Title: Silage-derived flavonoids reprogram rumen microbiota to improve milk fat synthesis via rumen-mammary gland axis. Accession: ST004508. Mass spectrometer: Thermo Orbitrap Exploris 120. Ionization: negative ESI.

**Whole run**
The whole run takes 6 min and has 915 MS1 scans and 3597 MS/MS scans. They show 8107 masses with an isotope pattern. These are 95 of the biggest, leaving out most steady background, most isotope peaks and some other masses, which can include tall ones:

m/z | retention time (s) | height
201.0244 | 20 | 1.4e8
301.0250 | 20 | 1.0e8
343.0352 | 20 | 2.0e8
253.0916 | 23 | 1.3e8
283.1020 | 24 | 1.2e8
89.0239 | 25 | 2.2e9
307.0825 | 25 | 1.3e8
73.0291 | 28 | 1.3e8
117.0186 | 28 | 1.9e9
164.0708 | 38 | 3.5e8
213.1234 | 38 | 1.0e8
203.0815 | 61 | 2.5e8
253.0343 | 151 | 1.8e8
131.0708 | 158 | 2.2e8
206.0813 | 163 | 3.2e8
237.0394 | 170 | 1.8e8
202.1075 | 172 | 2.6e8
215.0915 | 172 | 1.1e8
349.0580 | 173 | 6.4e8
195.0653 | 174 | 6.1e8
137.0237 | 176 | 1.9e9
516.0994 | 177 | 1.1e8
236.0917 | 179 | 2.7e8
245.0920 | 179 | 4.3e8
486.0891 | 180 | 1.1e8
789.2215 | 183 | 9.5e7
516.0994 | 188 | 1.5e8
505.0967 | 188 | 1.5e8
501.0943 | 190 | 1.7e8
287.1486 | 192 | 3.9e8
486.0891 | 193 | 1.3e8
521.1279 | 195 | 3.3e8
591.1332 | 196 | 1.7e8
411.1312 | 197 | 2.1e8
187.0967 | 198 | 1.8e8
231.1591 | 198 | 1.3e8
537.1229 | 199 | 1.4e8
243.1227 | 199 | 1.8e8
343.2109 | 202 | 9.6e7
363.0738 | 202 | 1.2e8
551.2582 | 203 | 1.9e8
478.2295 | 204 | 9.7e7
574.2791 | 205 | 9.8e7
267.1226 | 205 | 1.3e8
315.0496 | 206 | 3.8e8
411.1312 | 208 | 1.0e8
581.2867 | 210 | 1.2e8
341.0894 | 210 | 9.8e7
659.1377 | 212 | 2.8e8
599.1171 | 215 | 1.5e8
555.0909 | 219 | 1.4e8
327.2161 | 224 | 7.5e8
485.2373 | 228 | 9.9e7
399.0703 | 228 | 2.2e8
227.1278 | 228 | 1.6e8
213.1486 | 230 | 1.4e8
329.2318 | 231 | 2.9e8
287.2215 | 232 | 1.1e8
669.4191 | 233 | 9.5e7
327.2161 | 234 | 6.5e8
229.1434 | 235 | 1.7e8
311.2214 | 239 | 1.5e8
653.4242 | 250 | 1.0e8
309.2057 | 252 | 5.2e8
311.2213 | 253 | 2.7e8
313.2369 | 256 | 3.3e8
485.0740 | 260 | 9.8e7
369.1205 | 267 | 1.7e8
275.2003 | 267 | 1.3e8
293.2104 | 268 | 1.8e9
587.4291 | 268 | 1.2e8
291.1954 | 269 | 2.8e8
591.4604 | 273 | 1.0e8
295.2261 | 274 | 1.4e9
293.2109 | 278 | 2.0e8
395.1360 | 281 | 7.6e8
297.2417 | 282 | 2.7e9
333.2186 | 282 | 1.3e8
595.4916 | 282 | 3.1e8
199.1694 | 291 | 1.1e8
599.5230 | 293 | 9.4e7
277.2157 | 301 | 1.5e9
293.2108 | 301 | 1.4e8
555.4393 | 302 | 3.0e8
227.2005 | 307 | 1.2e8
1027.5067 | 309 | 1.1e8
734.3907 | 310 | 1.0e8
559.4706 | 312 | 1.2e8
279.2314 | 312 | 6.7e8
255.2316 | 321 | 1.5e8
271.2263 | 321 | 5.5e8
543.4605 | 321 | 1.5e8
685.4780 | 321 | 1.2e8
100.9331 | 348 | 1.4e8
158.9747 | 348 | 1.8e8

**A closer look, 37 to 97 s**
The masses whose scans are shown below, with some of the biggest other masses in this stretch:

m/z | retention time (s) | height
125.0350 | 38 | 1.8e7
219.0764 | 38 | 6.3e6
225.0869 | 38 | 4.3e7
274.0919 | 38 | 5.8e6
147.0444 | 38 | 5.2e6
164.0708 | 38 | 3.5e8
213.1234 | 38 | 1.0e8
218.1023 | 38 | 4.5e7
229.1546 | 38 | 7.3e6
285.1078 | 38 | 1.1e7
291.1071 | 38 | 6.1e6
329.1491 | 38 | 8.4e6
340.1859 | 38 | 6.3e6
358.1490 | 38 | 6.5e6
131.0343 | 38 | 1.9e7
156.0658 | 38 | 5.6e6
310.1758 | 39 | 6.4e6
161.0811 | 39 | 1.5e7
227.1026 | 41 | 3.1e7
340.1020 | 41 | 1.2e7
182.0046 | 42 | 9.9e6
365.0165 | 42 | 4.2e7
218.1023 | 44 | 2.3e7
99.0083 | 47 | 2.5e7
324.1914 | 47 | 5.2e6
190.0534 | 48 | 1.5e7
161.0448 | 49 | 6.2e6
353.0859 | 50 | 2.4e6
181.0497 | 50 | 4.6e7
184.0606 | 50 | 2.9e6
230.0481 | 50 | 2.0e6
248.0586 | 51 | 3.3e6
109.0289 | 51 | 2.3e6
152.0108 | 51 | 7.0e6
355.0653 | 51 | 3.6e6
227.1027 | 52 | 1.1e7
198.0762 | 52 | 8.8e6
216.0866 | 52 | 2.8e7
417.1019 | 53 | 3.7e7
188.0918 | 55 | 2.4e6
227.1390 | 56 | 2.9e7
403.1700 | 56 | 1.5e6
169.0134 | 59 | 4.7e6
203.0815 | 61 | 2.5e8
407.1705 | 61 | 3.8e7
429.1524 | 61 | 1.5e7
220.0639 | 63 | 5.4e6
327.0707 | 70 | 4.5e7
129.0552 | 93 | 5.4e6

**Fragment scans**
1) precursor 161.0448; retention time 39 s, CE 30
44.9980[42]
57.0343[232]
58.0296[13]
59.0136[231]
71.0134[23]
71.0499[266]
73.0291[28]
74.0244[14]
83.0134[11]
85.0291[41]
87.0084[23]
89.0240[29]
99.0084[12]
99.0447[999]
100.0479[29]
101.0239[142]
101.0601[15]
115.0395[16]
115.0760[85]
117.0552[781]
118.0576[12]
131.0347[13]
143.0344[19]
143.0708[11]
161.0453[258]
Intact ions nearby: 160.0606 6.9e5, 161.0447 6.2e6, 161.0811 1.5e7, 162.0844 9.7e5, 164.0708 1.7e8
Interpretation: Composition C6H9O5-; not identified further. Likely class: Fatty Acyls. Possibly formed in the source.
Fragment ions:
- 161.0453 C6H9O5- precursor
- 117.0552 C5H9O3-
- 101.0239 C4H5O3-
- 99.0447 C5H7O2-
- 85.0291 C4H5O2-
- 71.0499 C4H7O-
- 59.0136 C2H3O2-
- 57.0343 C3H5O-
- 44.9980 CHO2-

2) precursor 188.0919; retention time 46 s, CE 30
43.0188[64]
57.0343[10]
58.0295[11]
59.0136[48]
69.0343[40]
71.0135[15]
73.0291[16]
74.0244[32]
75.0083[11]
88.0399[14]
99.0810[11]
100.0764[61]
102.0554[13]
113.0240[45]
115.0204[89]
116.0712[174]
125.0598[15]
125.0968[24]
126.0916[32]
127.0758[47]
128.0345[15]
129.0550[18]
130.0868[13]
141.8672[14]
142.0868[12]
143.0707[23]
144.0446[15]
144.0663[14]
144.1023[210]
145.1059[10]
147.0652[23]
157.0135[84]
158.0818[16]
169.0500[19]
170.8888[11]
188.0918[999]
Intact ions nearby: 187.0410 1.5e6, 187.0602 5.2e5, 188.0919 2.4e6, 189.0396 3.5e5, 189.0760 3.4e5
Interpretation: Composition C8H14NO4-; not identified further. Likely class: Carboxylic acids and derivatives.
Fragment ions:
- 188.0918 C8H14NO4- precursor
- 158.0818 C7H12NO3-
- 147.0652 C6H11O4-
- 144.1023 C7H14NO2-
- 144.0663 C6H10NO3-
- 143.0707 C7H11O3-
- 142.0868 C7H12NO2-
- 130.0868 C6H12NO2-
- 129.0550 C6H9O3-
- 128.0345 C5H6NO3-
- 127.0758 C7H11O2-
- 126.0916 C7H12NO-
- 125.0598 C7H9O2-
- 116.0712 C5H10NO2-
- 113.0240 C5H5O3-
- 102.0554 C4H8NO2-
- 100.0764 C5H10NO-
- 99.0810 C6H11O-
- 88.0399 C3H6NO2-
- 75.0083 C2H3O3-
- 74.0244 C2H4NO2-
- 73.0291 C3H5O2-
- 71.0135 C3H3O2-
- 69.0343 C4H5O-
- 59.0136 C2H3O2-
- 58.0295 C2H4NO-
- 57.0343 C3H5O-
- 43.0188 C2H3O-

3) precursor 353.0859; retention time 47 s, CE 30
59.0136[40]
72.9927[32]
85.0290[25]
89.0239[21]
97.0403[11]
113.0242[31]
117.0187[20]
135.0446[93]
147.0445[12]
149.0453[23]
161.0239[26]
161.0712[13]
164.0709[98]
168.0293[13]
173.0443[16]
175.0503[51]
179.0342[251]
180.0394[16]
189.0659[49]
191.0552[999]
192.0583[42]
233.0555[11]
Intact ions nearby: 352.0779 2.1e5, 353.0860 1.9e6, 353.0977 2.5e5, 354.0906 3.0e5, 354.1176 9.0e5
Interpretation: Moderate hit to Chlorogenic Acid, O=C(C=Cc1ccc(O)c(O)c1)OC1CC(O)(C(=O)O)CC(O)C1O; C16H18O9 as [M-H]-. The formula is firmer than the structure.
Fragment ions:
- 191.0552 C7H11O6-
- 179.0342 C9H7O4-
- 173.0443 C7H9O5-
- 161.0239 C9H5O3-
- 135.0446 C8H7O2-

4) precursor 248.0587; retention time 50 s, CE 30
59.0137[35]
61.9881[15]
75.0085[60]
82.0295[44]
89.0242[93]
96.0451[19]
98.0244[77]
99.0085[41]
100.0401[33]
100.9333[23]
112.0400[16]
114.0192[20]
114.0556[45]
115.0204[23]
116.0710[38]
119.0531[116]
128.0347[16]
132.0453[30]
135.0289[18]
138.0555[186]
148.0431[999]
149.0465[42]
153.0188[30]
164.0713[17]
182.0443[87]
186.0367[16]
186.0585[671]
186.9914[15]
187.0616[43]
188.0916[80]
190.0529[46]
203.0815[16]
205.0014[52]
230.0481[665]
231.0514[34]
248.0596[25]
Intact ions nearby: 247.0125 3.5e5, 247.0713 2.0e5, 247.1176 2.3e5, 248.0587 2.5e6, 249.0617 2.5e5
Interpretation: [M-H]- of C9H15NO5S, probably N-succinyl methionine, CSCCC(NC(=O)CCC(=O)O)C(=O)O. Likely class: Carboxylic acids and derivatives.
Chance of each structure for C9H15NO5S [M-H]-:
- N-succinyl methionine, CSCCC(NC(=O)CCC(=O)O)C(=O)O 0.72
- not listed 0.28
Fragment ions:
- 248.0596 C9H14NO5S- precursor
- 230.0481 C9H12NO4S-
- 190.0529 C7H12NO3S- (piece *CC(=O)NC(CCSC)C(=O)O)
- 188.0916 C8H14NO4-
- 186.0585 C8H12NO2S-
- 182.0443 C8H8NO4-
- 148.0431 C5H10NO2S- (piece *NC(CCSC)C(=O)O)
- 138.0555 C7H8NO2-
- 119.0531 C5H11OS-
- 114.0556 C5H8NO2-
- 99.0085 C4H3O3- (piece *C(=O)CCC(=O)O)
- 98.0244 C4H4NO2-
- 89.0242 C3H5O3-
- 82.0295 C4H4NO-
- 75.0085 C2H3O3-

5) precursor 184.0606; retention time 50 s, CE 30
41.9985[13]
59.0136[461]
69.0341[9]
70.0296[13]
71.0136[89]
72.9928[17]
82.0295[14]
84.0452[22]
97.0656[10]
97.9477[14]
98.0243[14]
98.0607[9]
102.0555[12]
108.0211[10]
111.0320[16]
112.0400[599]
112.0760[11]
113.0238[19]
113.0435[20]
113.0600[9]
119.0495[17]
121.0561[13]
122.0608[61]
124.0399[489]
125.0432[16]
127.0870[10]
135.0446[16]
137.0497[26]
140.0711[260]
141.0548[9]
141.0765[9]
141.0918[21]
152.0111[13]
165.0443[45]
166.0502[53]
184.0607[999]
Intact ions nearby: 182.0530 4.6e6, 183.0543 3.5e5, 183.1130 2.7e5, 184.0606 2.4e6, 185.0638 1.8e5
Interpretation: Composition C8H10NO4-; not identified further.
Fragment ions:
- 184.0607 C8H10NO4- precursor
- 166.0502 C8H8NO3-
- 140.0711 C7H10NO2-
- 124.0399 C6H6NO2-
- 122.0608 C7H8NO-
- 112.0400 C5H6NO2-
- 71.0136 C3H3O2-
- 59.0136 C2H3O2-

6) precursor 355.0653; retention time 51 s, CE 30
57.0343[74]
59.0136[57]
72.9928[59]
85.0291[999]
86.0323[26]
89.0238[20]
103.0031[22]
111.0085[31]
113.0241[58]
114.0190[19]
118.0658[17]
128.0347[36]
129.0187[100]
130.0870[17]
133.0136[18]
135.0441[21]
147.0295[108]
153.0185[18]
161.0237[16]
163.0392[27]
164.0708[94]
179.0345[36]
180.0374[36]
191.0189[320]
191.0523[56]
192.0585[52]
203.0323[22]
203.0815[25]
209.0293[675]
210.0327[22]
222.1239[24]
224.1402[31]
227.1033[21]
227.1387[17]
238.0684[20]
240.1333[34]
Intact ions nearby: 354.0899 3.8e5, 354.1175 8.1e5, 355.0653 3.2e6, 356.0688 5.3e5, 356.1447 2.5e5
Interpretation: [M-H]- of C15H16O10. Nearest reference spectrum Coumaroyl + C6H9O8, O=C(C=Cc1ccc(O)cc1)OC(C(=O)O)C(O)C(O)C(O)C(=O)O; the fit is partial, so an isomer is as likely. Belongs to Organooxygen compounds.
Fragment ions:
- 209.0293 C6H9O8-
- 191.0189 C6H7O7-
- 163.0392 C9H7O3-
- 147.0295 C5H7O5-
- 129.0187 C5H5O4-
- 111.0085 C5H3O3-
- 89.0238 C3H5O3-
- 85.0291 C4H5O2-
- 59.0136 C2H3O2-

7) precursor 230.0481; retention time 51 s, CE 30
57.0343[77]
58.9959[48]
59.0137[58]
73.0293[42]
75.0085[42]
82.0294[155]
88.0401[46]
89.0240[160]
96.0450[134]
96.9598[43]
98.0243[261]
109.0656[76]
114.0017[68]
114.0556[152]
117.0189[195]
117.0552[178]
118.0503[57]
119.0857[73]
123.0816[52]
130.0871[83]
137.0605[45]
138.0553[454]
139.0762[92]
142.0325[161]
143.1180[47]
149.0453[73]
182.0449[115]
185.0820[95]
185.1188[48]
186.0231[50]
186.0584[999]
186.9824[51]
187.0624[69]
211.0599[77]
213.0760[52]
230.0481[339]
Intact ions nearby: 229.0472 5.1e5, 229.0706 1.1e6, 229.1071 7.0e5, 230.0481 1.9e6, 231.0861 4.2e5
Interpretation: Elutes with scan 4, and the two masses fit one molecule, C9H15NO5S, as [M-H]- there and [M-H-H2O]- here. So this ion is probably C9H12NO4S-.
Fragment ions:
- 230.0481 C9H12NO4S- precursor
- 186.0584 C8H12NO2S-
- 186.0231 C7H8NO3S-
- 182.0449 C8H8NO4-
- 142.0325 C6H8NOS-
- 139.0762 C8H11O2-
- 138.0553 C7H8NO2-
- 137.0605 C8H9O2-
- 130.0871 C6H12NO2-
- 123.0816 C8H11O-
- 119.0857 C9H11-
- 118.0503 C4H8NO3-
- 117.0552 C5H9O3-
- 117.0189 C4H5O4-
- 114.0556 C5H8NO2-
- 114.0017 C4H4NOS-
- 109.0656 C7H9O-
- 98.0243 C4H4NO2-
- 96.9598 HO4S-
- 96.0450 C5H6NO-
- 89.0240 C3H5O3-
- 88.0401 C3H6NO2-
- 82.0294 C4H4NO-
- 75.0085 C2H3O3-
- 73.0293 C3H5O2-
- 59.0137 C2H3O2-
- 58.9959 C2H3S-
- 57.0343 C3H5O-

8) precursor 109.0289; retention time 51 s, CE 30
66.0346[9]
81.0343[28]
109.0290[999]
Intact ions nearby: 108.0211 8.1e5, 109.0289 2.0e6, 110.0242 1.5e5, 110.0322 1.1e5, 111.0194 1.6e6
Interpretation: Likely formula C6H6O2 ([M-H]-, ion C6H5O2-).
Chance of each structure for C6H6O2 [M-H]-:
- Catechol, Oc1ccccc1O 0.36
- Hydroquinone, Oc1ccc(O)cc1 0.08
- 2-hydroxy-3-methylcyclopenta-2,4-dien-1-one, CC1=C(O)C(=O)C=C1 0.05
- not listed 0.51
Fragment ions:
- 109.0290 C6H5O2- precursor
- 81.0343 C5H5O-

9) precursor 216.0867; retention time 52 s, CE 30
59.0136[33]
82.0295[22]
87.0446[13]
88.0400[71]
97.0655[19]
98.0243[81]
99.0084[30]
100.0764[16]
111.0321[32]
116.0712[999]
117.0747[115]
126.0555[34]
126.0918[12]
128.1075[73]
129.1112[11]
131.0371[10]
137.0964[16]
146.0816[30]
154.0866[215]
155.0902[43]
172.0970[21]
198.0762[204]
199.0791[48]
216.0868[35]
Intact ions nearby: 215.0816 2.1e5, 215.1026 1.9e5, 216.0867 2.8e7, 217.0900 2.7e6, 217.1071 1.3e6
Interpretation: Level 3: related to the [M-H]- ion of 2-(3-carboxypropanoylamino)-3-methylpentanoic acid, CCC(C)C(N=C(O)CCC(=O)O)C(=O)O, with -CH2 (-14.0157 Da). 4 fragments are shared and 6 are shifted. So [M-H]- of C9H15NO5. Most simply one CH2 fewer (demethylated form or lower homolog), position undetermined. The formula is firmer than the structure.
Fragment ions:
- 216.0868 C9H14NO5- precursor
- 198.0762 C9H12NO4-
- 154.0866 C8H12NO2-
- 128.1075 C7H14NO-
- 126.0918 C7H12NO-
- 126.0555 C6H8NO2-
- 116.0712 C5H10NO2-
- 99.0084 C4H3O3-
- 98.0243 C4H4NO2-
- 82.0295 C4H4NO-

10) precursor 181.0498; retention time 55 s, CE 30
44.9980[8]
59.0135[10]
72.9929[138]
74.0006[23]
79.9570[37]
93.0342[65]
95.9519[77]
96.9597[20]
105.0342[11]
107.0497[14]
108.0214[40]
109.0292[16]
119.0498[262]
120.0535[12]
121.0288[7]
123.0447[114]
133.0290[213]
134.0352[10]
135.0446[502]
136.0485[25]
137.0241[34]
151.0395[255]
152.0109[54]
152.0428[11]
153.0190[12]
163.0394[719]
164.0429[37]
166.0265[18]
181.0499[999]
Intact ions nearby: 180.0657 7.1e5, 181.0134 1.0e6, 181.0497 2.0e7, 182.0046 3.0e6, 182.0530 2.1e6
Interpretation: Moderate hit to Hydroxyphenyllactic acid, c1cc(O)ccc1CC(O)C(=O)O; C9H10O4 as [M-H]-. The formula is firmer than the structure. Ambiguous: 4-Hydroxyphenyllactic acid (CC(O)(C(=O)O)c1ccc(O)cc1) fits too. Compound class: Phenylpropanoids and polyketides > Phenylpropanoic acids.
Fragment ions:
- 181.0499 C9H9O4- precursor
- 163.0394 C9H7O3-
- 135.0446 C8H7O2-
- 121.0288 C7H5O2-
- 119.0498 C8H7O-
- 107.0497 C7H7O-
- 93.0342 C6H5O-
- 72.9929 C2HO3-

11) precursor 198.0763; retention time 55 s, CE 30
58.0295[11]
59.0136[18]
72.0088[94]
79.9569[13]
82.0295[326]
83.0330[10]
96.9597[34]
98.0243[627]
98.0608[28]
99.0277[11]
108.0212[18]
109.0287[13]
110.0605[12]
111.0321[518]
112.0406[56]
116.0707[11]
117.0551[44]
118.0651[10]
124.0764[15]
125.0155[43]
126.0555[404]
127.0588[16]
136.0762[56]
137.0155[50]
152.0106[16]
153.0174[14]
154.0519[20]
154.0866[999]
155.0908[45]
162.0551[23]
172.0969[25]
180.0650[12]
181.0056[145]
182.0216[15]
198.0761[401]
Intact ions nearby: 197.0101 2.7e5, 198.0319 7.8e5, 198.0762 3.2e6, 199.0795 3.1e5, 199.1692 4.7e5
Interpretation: Comes out with scan 9, and together they fit one molecule, C9H15NO5, as [M-H]- there and [M-H-H2O]- here. The ion is then C9H12NO4-.
Fragment ions:
- 198.0761 C9H12NO4- precursor
- 154.0866 C8H12NO2-
- 136.0762 C8H10NO-
- 126.0555 C6H8NO2-
- 117.0551 C5H9O3-
- 112.0406 C5H6NO2-
- 111.0321 C5H5NO2-•
- 98.0243 C4H4NO2-
- 82.0295 C4H4NO-
- 72.0088 C2H2NO2-

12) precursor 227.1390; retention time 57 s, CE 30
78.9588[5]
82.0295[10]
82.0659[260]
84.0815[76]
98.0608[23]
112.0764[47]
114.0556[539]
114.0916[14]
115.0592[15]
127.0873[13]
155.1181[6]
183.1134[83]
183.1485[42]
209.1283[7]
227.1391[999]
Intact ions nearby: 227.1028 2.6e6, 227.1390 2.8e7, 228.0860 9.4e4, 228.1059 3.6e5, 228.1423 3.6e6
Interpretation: Composition C11H19N2O3-; not identified further. Likely class: Carboxylic acids and derivatives.
Fragment ions:
- 227.1391 C11H19N2O3- precursor
- 183.1485 C10H19N2O-
- 183.1134 C9H15N2O2-
- 114.0556 C5H8NO2-
- 112.0764 C6H10NO-
- 98.0608 C5H8NO-
- 84.0815 C5H10N-
- 82.0659 C5H8N-

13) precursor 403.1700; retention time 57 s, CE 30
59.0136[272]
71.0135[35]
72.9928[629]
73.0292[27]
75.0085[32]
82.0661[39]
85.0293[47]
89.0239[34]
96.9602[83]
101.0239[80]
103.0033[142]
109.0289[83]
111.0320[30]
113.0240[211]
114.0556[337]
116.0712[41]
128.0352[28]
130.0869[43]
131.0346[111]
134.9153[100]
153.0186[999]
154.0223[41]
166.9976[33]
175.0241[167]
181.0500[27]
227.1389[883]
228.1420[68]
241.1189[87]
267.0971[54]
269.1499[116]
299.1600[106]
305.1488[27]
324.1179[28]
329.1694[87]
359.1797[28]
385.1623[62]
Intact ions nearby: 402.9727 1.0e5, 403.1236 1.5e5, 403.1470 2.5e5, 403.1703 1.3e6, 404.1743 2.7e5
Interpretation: Best formula C17H28N2O9 as [M-H]-; not identified further.
Fragment ions:
- 329.1694 C15H25N2O6-
- 299.1600 C14H23N2O5-
- 269.1499 C13H21N2O4-
- 267.0971 C12H15N2O5-
- 241.1189 C11H17N2O4-
- 227.1389 C11H19N2O3-
- 175.0241 C6H7O6-
- 153.0186 C7H5O4-
- 131.0346 C5H7O4-
- 130.0869 C6H12NO2-
- 116.0712 C5H10NO2-
- 114.0556 C5H8NO2-
- 113.0240 C5H5O3-
- 109.0289 C6H5O2-
- 103.0033 C3H3O4-
- 101.0239 C4H5O3-
- 85.0293 C4H5O2-
- 72.9928 C2HO3-
- 59.0136 C2H3O2-

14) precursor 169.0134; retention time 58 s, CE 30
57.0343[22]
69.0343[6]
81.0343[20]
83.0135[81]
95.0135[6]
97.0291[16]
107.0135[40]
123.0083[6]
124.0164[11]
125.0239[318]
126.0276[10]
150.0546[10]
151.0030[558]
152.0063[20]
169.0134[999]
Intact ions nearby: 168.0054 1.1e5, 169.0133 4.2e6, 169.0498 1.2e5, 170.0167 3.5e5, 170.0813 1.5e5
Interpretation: Likely formula C7H6O5 ([M-H]-, ion C7H5O5-). Likely class: Benzene and substituted derivatives.
Chance of each structure for C7H6O5 [M-H]-:
- Phloroglucinol carboxylic acid, O=C(O)c1c(O)cc(O)cc1O 0.47
- 7-oxabicyclo[4.2.0]octa-1(6),2,4-triene-4,5,8,8-tetrol, Oc1ccc2c(c1O)OC2(O)O 0.12
- 2,3,6-trihydroxybenzoic acid, O=C(O)c1c(O)ccc(O)c1O 0.09
- 1,3-benzodioxole-2,2,5-triol, Oc1ccc2c(c1)OC(O)(O)O2 0.03
- not listed 0.29
Fragment ions:
- 169.0134 C7H5O5- precursor
- 125.0239 C6H5O3-
- 83.0135 C4H3O2-

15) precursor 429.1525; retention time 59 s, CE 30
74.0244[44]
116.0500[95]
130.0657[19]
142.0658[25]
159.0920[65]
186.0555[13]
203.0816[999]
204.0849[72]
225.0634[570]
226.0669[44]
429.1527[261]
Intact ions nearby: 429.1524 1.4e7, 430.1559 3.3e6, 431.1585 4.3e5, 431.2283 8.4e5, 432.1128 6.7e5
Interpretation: Level 2: Tryptophan | C11H12N2O2 | [2M+Na-2H]- | NC(Cc1c[nH]c2ccccc12)C(=O)O.
Fragment ions:
- 429.1527 C22H22N4NaO4- precursor
- 225.0634 C11H10N2NaO2-
- 203.0816 C11H11N2O2-
- 159.0920 C10H11N2- (piece *C(N)Cc1c[nH]c2ccccc12)
- 142.0658 C10H8N-
- 130.0657 C9H8N- (piece *Cc1c[nH]c2ccccc12)
- 116.0500 C8H6N- (piece *c1c[nH]c2ccccc12)

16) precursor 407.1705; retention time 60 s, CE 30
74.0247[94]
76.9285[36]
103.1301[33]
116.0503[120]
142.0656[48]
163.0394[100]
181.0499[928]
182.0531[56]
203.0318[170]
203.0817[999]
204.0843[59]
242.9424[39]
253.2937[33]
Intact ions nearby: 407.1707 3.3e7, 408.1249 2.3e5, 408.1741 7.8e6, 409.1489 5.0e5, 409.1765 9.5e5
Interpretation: Elutes with scan 15, and together they fit one molecule, C11H12N2O2, as [2M+Na-2H]- there and [2M-H]- here. The ion is then C22H23N4O4-.
Fragment ions:
- 203.0817 C11H11N2O2-
- 203.0318 C9H5N3O3-•
- 181.0499 C9H9O4-
- 163.0394 C9H7O3-
- 142.0656 C10H8N-
- 116.0503 C8H6N-
- 74.0247 C2H4NO2-

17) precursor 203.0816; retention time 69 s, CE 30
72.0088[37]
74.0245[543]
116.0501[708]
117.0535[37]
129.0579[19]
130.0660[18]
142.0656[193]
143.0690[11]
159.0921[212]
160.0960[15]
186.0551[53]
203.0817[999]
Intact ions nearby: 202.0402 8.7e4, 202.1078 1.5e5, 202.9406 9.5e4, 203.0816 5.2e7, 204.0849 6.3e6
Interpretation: Elutes with scan 15, and together they fit one molecule, C11H12N2O2, as [2M+Na-2H]- there and [M-H]- here. Putatively Tryptophan (C11H12N2O2, [M-H]-): NC(Cc1c[nH]c2ccccc12)C(=O)O.
Fragment ions:
- 203.0817 C11H11N2O2- precursor
- 186.0551 C11H8NO2-
- 159.0921 C10H11N2-
- 142.0656 C10H8N-
- 116.0501 C8H6N- (piece *c1c[nH]c2ccccc12)
- 74.0245 C2H4NO2- glycinate
- 72.0088 C2H2NO2-

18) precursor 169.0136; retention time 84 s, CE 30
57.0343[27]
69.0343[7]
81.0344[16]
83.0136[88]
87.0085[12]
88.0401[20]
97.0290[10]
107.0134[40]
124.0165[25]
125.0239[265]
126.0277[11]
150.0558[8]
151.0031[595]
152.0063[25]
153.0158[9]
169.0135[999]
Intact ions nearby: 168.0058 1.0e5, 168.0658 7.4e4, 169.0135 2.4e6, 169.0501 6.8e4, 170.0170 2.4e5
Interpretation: Composition C7H5O5-; not identified further. Likely class: Benzene and substituted derivatives.
Fragment ions:
- 169.0135 C7H5O5- precursor
- 125.0239 C6H5O3-
- 83.0136 C4H3O2-

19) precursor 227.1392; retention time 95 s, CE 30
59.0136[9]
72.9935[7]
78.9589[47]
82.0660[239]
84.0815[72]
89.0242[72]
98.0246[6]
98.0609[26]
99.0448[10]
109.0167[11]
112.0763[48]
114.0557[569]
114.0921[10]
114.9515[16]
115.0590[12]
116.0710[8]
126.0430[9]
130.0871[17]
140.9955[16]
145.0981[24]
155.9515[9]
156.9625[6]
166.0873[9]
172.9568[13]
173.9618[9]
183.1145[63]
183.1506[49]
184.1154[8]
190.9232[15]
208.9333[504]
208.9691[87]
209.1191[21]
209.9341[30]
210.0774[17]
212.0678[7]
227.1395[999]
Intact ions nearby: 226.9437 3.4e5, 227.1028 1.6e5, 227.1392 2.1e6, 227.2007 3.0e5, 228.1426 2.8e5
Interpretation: Ion formula probably C11H19N2O3-. This spectrum alone may not be enough to confirm it.
Fragment ions:
- 227.1395 C11H19N2O3- precursor
- 145.0981 C6H13N2O2-
- 114.0557 C5H8NO2-
- 112.0763 C6H10NO-
- 98.0609 C5H8NO-
- 89.0242 C3H5O3-
- 84.0815 C5H10N-
- 82.0660 C5H8N-

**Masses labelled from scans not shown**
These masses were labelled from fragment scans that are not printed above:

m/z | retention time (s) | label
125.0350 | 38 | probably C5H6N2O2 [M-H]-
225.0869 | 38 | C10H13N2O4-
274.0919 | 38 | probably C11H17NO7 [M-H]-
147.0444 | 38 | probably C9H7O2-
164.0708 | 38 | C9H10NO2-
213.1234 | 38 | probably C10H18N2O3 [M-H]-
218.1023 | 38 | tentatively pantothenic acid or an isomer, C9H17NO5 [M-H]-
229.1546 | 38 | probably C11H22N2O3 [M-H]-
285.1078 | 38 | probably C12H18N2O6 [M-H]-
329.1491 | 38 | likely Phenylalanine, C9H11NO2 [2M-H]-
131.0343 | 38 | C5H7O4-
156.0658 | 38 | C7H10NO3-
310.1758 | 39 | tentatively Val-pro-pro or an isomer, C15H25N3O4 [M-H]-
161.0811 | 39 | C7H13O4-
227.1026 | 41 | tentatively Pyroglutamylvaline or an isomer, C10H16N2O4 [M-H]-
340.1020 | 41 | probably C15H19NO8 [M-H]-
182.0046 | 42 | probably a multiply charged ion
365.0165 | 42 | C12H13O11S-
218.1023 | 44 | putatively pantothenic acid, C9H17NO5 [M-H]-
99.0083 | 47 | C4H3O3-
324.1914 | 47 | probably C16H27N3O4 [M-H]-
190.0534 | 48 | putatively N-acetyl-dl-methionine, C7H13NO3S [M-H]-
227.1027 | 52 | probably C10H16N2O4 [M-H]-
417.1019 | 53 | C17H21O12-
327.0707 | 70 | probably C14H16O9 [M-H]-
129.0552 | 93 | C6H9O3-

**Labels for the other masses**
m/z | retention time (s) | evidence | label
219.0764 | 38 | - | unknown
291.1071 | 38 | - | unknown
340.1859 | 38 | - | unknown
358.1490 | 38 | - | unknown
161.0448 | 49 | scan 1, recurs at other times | C6H9O5- (perhaps background, or a peak's tail)
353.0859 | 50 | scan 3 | tentatively Chlorogenic Acid or an isomer, C16H18O9 [M-H]-
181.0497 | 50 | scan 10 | tentatively Hydroxyphenyllactic acid or an isomer, C9H10O4 [M-H]-
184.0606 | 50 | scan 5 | C8H10NO4-
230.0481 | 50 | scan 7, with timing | probably [M-H-H2O]- of the molecule that gives 248.0586 (likely N-succinyl methionine)
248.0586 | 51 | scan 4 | likely N-succinyl methionine, C9H15NO5S [M-H]-
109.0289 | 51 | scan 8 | probably C6H6O2 [M-H]-
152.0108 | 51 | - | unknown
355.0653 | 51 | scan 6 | tentatively Coumaroyl + C6H9O8 or an isomer, C15H16O10 [M-H]-
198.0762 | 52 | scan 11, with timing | probably [M-H-H2O]- of the molecule that gives 216.0866 (C9H15NO5)
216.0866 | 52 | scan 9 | probably C9H15NO5 [M-H]-
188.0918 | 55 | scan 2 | C8H14NO4-
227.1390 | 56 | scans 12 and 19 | C11H19N2O3-
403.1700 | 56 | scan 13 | probably C17H28N2O9 [M-H]-
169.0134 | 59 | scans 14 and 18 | probably C7H6O5 [M-H]-
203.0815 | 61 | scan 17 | putatively Tryptophan, C11H12N2O2 [M-H]-
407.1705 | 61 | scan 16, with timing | probably [2M-H]- of the molecule that gives 203.0815 (putatively Tryptophan)
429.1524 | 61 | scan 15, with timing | probably [2M+Na-2H]- of the molecule that gives 203.0815 (putatively Tryptophan)
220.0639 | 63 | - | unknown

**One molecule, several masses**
- At 51 s, 2 masses probably come from one molecule, likely N-succinyl methionine (C9H15NO5S): 248.0586 [M-H]- and 230.0481 [M-H-H2O]-.
- At 52 s, 2 masses probably come from one molecule, C9H15NO5: 216.0866 [M-H]- and 198.0762 [M-H-H2O]-.
- At 61 s, 3 masses probably come from one molecule, putatively Tryptophan (C11H12N2O2): 203.0815 [M-H]-, 407.1705 [2M-H]- and 429.1524 [2M+Na-2H]-.